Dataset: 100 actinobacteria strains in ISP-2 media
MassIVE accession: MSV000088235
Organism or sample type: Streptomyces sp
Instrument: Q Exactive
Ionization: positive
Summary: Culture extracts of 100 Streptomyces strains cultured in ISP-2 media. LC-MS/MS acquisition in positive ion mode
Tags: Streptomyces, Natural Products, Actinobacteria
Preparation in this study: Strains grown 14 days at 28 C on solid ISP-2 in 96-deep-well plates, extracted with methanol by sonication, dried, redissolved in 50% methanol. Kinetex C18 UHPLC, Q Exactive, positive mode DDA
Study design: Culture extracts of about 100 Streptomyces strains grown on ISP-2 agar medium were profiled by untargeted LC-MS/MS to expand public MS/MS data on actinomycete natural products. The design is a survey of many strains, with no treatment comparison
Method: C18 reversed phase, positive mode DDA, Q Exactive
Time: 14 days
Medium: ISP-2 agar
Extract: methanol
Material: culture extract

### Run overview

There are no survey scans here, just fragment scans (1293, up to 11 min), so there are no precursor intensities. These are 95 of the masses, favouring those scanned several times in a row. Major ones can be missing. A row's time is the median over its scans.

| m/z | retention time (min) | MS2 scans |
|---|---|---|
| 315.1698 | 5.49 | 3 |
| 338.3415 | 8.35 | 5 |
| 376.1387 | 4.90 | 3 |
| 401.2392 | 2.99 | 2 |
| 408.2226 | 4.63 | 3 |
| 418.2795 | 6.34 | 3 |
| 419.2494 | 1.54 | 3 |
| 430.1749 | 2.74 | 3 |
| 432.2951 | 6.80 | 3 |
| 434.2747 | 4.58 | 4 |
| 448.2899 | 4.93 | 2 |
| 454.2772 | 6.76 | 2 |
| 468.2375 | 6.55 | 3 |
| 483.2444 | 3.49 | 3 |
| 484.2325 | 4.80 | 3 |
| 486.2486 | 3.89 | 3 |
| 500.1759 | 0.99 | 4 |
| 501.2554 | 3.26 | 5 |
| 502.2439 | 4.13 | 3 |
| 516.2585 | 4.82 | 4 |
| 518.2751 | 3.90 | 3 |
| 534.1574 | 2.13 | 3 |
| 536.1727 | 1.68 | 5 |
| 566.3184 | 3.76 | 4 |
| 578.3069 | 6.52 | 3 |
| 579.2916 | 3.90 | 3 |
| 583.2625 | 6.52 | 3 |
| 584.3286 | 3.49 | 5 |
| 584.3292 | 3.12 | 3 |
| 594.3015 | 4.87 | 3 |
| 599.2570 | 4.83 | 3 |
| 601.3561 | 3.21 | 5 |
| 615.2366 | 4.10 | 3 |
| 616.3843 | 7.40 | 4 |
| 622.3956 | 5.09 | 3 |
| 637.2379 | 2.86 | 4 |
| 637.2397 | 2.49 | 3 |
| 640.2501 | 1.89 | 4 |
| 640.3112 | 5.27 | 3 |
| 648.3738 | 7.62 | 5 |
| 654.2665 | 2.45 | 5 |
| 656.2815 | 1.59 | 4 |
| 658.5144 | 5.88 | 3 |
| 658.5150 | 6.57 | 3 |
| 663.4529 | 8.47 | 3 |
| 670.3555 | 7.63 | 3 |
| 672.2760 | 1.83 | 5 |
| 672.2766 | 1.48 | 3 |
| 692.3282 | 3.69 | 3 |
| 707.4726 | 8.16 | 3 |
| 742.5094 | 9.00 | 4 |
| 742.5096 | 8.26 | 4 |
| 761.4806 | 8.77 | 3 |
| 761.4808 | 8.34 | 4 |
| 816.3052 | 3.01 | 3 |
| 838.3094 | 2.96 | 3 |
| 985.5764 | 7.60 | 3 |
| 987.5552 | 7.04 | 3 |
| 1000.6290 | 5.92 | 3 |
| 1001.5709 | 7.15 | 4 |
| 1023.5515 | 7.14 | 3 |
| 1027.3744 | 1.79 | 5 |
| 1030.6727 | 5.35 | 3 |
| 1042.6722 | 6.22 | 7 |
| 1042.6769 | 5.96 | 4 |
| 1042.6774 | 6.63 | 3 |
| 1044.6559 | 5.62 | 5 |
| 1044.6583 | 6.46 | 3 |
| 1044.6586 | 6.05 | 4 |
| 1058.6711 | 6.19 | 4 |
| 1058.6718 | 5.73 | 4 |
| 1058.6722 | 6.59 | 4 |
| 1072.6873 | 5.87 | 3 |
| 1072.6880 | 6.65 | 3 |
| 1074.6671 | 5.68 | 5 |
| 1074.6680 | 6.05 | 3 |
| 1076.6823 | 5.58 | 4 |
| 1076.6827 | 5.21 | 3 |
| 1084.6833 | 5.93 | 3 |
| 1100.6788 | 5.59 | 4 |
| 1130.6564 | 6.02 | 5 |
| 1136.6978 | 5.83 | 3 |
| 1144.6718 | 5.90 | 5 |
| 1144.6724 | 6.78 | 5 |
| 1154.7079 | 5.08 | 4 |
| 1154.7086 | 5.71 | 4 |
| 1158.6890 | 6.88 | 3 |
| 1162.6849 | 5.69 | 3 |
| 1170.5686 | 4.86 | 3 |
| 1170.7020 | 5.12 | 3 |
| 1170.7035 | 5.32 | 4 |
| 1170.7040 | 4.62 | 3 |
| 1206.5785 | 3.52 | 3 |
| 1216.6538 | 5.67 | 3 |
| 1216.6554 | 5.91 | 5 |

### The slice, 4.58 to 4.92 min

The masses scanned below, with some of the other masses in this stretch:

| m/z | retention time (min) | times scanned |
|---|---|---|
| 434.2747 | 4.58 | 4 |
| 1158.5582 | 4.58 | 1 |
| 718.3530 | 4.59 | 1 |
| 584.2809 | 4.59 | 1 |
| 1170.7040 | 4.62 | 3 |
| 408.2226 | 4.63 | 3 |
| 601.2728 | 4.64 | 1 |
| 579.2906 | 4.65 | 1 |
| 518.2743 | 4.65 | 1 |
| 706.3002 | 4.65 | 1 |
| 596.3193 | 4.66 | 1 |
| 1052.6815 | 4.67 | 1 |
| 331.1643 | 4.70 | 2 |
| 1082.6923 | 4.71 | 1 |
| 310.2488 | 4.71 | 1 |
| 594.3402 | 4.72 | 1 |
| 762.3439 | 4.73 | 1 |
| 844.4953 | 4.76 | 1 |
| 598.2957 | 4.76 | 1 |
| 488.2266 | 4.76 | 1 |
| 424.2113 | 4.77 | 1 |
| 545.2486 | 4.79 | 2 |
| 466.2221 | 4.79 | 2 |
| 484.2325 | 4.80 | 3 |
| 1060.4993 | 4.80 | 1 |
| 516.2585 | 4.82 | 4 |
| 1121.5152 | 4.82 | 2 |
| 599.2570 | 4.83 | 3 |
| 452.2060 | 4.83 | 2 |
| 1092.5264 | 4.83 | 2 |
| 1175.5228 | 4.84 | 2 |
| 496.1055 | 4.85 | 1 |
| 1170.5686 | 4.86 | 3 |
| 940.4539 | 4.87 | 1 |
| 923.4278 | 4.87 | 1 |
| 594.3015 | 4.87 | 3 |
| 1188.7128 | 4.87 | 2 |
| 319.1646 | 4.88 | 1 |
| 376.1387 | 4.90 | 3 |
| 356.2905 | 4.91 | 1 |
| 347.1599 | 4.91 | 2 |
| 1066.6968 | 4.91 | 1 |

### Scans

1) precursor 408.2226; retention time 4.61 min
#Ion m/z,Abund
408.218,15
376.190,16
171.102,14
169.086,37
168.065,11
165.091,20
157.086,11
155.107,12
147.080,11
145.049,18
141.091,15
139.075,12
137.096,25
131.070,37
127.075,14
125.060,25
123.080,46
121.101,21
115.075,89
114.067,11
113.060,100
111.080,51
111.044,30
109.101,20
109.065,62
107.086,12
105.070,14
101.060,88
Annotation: Likely formula C18H30O9 ([M+NH4]+, ion C18H34NO9+). (p = 0.75)

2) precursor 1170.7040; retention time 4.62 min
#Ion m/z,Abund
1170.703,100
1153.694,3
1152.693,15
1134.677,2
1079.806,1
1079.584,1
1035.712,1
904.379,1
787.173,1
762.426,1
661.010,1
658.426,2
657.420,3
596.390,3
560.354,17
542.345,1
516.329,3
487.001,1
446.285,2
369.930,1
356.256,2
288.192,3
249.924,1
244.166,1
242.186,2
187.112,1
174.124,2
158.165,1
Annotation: Precursor loses H2O to 1152.693. Fragments with one fitting formula: 174.124 C7H16N3O2+, 158.165 C8H20N3+.

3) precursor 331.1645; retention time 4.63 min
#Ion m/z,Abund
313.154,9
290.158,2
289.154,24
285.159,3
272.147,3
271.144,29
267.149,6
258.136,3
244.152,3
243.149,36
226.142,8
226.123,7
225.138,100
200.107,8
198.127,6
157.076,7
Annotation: Likely formula C18H22N2O4 ([M+H]+, ion C18H23N2O4+). (p = 0.90)

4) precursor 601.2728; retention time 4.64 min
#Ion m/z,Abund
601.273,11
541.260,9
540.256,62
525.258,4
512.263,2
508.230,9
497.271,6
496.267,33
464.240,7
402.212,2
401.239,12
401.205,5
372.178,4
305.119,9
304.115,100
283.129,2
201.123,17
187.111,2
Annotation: Assigned ions: 540.256 C28H39NNaO8+, 304.115 C14H19NNaO5+. Likely formula C29H42N2O10 ([M+Na]+, ion C29H42N2NaO10+). (p = 0.99)

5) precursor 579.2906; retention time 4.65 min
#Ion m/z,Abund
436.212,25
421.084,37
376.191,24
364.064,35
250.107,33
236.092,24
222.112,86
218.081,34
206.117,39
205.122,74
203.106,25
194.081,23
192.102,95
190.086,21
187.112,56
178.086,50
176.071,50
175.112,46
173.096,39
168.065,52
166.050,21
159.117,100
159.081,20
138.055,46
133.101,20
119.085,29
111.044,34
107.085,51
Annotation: Comes out with scan 4, and the two masses fit one molecule, C29H42N2O10, as [M+Na]+ there and [M+H]+ here. The ion is then C29H43N2O10+.

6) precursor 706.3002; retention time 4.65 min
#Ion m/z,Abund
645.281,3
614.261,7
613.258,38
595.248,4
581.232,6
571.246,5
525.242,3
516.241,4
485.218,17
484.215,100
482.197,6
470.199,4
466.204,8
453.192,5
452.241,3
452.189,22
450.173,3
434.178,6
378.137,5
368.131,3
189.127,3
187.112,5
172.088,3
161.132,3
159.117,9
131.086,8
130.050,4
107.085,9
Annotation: Fragments with one fitting formula: 159.117 C12H15+, 131.086 C10H11+, 107.085 C8H11+. Formula candidates: C34H48N3O11S+ 0.14; C28H49N3NaO16+ 0.09.

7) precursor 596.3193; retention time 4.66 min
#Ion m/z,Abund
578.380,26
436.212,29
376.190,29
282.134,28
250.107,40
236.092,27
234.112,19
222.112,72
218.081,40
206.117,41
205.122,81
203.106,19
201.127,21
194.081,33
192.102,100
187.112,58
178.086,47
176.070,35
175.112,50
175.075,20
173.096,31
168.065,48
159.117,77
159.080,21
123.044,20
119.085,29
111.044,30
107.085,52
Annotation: Elutes with scan 4, and together they fit one molecule, C29H42N2O10, as [M+Na]+ there and [M+NH4]+ here. From this scan alone: Fragments with one fitting formula: 168.065 C8H10NO3+, 159.117 C12H15+, 119.085 C9H11+, 111.044 C6H7O2+, 107.085 C8H11+. Formula candidates: C34H46NO8+ 0.10.

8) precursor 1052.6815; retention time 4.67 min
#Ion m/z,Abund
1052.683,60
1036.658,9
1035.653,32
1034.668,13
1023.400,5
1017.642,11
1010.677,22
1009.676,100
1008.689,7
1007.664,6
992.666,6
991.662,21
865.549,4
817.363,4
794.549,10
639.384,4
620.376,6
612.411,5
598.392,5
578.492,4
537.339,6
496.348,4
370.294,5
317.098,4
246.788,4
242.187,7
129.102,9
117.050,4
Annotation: Precursor loses NH3 to 1035.653, HNCO to 1009.676. Ion formula probably C49H90N13O12+. (p = 0.76)

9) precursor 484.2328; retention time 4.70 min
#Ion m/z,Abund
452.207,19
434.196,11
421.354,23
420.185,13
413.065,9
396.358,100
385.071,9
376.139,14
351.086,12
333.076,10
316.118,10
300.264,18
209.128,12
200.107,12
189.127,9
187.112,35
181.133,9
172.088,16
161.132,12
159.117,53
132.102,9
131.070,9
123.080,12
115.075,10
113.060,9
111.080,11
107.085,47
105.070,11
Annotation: Precursor loses CH4O to 452.207. Fragments: 452.207 C26H30NO6+, 376.139 C19H22NO7+, 200.107 C13H14NO+, 187.112 C13H15O+, 159.117 C12H15+, 107.085 C8H11+. Ion formula probably C27H34NO7+. (p = 0.58).
Ranked candidates: 0.20 Sedecamycin, CC(=O)OC1C=CC(C)=CCC(O)C=CC(C)=CC(NC(=O)C(C)=O)C2(C)C(=O)OC(C1)C(C)C2=O as [M+H-H2O]+ | 0.07 C=C1CCC2C3(C)COC(c4cccc([N+](=O)[O-])c4)OC3CCC2(C)C1CC=C1C(=O)OCC1O as [M+H]+ | 0.73 something else

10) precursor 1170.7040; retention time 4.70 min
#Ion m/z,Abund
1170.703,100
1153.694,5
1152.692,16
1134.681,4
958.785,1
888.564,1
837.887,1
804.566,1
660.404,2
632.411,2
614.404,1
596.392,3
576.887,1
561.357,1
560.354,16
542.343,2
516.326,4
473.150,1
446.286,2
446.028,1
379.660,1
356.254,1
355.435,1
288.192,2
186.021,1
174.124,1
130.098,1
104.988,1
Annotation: Precursor loses H2O to 1152.692, 2 H2O to 1134.681. Fragments with one fitting formula: 174.124 C7H16N3O2+, 130.098 C5H12N3O+.

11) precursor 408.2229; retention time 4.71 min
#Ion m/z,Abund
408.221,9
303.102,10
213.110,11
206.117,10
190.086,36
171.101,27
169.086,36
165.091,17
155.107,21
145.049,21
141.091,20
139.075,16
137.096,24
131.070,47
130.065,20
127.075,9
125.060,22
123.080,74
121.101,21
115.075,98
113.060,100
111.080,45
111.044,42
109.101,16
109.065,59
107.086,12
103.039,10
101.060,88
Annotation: Ion formula probably C18H34NO9+. (p = 0.76)

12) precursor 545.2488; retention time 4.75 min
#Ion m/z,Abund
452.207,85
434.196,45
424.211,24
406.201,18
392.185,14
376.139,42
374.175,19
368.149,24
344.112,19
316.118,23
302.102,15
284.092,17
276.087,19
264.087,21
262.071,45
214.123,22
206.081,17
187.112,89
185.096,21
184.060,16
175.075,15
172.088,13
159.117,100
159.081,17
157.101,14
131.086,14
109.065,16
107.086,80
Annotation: Tentatively COC1C=CC=C(C)C(=O)NC2=CC(=O)C(=O)C(=C2O)C2OC(C(C)C=C(C)C1OC(N)=O)C(OC)CC2C or a related isomer (C28H36N2O9, [M+H]+). (p = 0.50)

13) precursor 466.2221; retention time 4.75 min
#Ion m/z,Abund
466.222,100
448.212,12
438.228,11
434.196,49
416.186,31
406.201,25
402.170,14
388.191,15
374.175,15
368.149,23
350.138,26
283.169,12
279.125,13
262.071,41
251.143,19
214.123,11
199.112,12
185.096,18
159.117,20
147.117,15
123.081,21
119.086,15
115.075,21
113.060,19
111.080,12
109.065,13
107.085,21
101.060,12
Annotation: Ion formula C27H32NO6+; adduct and structure open. (p = 0.99)

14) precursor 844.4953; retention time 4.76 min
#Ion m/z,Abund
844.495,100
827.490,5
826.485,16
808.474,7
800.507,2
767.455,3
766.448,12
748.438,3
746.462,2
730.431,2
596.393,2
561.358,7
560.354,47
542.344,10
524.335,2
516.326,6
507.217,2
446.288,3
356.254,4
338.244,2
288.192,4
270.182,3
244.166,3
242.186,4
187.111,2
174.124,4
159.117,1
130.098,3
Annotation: Precursor loses H2O to 826.485, 2 H2O to 808.474, C6H6 to 766.448. Fragments with one fitting formula: 174.124 C7H16N3O2+, 130.098 C5H12N3O+.

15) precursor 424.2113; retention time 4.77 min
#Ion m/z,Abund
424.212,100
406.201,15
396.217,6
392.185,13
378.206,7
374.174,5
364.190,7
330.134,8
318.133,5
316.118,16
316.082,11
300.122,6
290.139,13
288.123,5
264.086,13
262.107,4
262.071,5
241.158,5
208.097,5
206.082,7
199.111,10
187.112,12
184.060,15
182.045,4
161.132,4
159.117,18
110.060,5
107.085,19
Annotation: Ion formula C25H30NO5+; adduct and structure open. (p = 0.96)

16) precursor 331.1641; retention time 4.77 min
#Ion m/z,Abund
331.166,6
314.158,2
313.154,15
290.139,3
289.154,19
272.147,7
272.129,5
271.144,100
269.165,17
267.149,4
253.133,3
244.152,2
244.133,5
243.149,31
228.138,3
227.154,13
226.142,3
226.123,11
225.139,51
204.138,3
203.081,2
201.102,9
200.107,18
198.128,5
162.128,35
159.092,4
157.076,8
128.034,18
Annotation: Likely formula C18H22N2O4 ([M+H]+, ion C18H23N2O4+). (p = 0.93)

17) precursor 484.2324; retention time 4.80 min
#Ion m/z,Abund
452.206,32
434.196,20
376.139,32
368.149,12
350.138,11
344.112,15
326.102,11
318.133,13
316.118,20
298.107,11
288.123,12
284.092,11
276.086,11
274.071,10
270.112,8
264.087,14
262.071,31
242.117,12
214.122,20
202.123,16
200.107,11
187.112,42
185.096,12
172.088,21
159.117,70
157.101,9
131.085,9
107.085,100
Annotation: Ion formula C27H34NO7+; adduct and structure open. (p = 0.98)

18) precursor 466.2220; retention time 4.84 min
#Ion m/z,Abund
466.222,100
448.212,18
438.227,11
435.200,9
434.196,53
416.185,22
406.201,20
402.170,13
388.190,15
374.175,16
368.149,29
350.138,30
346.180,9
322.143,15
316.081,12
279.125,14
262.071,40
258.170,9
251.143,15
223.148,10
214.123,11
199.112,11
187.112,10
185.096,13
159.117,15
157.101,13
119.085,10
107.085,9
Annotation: Ion formula C27H32NO6+; adduct and structure open. (p = 0.99)

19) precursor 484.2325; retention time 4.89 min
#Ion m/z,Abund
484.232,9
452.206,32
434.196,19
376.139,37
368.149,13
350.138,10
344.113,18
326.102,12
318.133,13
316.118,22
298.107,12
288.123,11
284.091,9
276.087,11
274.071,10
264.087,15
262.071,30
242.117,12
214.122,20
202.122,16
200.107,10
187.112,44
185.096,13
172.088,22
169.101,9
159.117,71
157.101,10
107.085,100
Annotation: Peaks explained: 452.206 C26H30NO6+, 376.139 C19H22NO7+, 262.071 C13H12NO5+, 187.112 C13H15O+, 159.117 C12H15+, 107.085 C8H11+. Ion formula C27H34NO7+; adduct and structure open. (p = 0.98)

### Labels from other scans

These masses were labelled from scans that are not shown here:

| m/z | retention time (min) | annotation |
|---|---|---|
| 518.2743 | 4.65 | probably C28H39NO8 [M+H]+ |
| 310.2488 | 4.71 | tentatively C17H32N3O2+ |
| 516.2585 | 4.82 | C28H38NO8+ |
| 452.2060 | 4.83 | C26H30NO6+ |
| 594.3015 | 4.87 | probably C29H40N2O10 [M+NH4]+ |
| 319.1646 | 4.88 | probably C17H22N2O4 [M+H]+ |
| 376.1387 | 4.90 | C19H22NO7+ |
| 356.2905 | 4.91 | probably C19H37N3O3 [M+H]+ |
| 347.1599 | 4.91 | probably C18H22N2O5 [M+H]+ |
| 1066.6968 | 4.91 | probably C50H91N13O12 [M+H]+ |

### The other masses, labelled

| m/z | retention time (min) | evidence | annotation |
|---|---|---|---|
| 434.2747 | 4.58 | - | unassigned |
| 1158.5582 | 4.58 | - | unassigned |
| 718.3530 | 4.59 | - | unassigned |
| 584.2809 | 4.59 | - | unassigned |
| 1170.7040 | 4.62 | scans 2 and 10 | unassigned |
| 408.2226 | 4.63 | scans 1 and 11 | probably C18H30O9 [M+NH4]+ |
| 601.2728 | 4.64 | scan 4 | probably C29H42N2O10 [M+Na]+ |
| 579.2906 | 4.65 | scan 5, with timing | probably [M+H]+ of the molecule that gives 601.2728 (C29H42N2O10) |
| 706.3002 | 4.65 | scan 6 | unassigned |
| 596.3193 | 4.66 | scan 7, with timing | probably [M+NH4]+ of the molecule that gives 601.2728 (C29H42N2O10) |
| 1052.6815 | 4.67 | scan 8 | tentatively C49H90N13O12+ |
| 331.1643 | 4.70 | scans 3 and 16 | probably C18H22N2O4 [M+H]+ |
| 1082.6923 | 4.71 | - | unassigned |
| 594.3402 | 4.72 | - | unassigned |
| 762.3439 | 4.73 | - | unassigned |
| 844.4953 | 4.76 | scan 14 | unassigned |
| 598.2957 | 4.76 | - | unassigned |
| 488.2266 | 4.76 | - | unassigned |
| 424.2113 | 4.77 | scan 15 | C25H30NO5+ |
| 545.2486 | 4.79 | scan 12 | tentatively COC1C=CC=C(C)C(=O)NC2=CC(=O)C(=O)C(=C2O)C2OC(C(C)C=C(C)C1OC(N)=O)C(OC)CC2C or an isomer, C28H36N2O9 [M+H]+ |
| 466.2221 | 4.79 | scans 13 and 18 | C27H32NO6+ |
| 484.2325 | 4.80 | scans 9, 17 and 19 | tentatively C27H34NO7+ |
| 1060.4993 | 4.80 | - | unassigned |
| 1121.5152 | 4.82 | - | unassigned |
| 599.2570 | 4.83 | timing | probably [M+Na]+ of the molecule that gives 594.3015 (C29H40N2O10) |
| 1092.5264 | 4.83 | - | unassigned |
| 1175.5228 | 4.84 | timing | probably [2M+Na]+ of the molecule that gives 594.3015 (C29H40N2O10) |
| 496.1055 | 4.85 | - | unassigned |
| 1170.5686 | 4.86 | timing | probably [2M+NH4]+ of the molecule that gives 594.3015 (C29H40N2O10) |
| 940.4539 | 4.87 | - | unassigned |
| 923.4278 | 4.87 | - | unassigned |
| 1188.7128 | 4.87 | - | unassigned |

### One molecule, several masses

- At 4.64 min, 3 masses probably come from one molecule, C29H42N2O10: 601.2728 [M+Na]+, 579.2906 [M+H]+ and 596.3193 [M+NH4]+.
- At 4.87 min, 4 masses probably come from one molecule, C29H40N2O10: 594.3015 [M+NH4]+, 599.2570 [M+Na]+, 1175.5228 [2M+Na]+ and 1170.5686 [2M+NH4]+.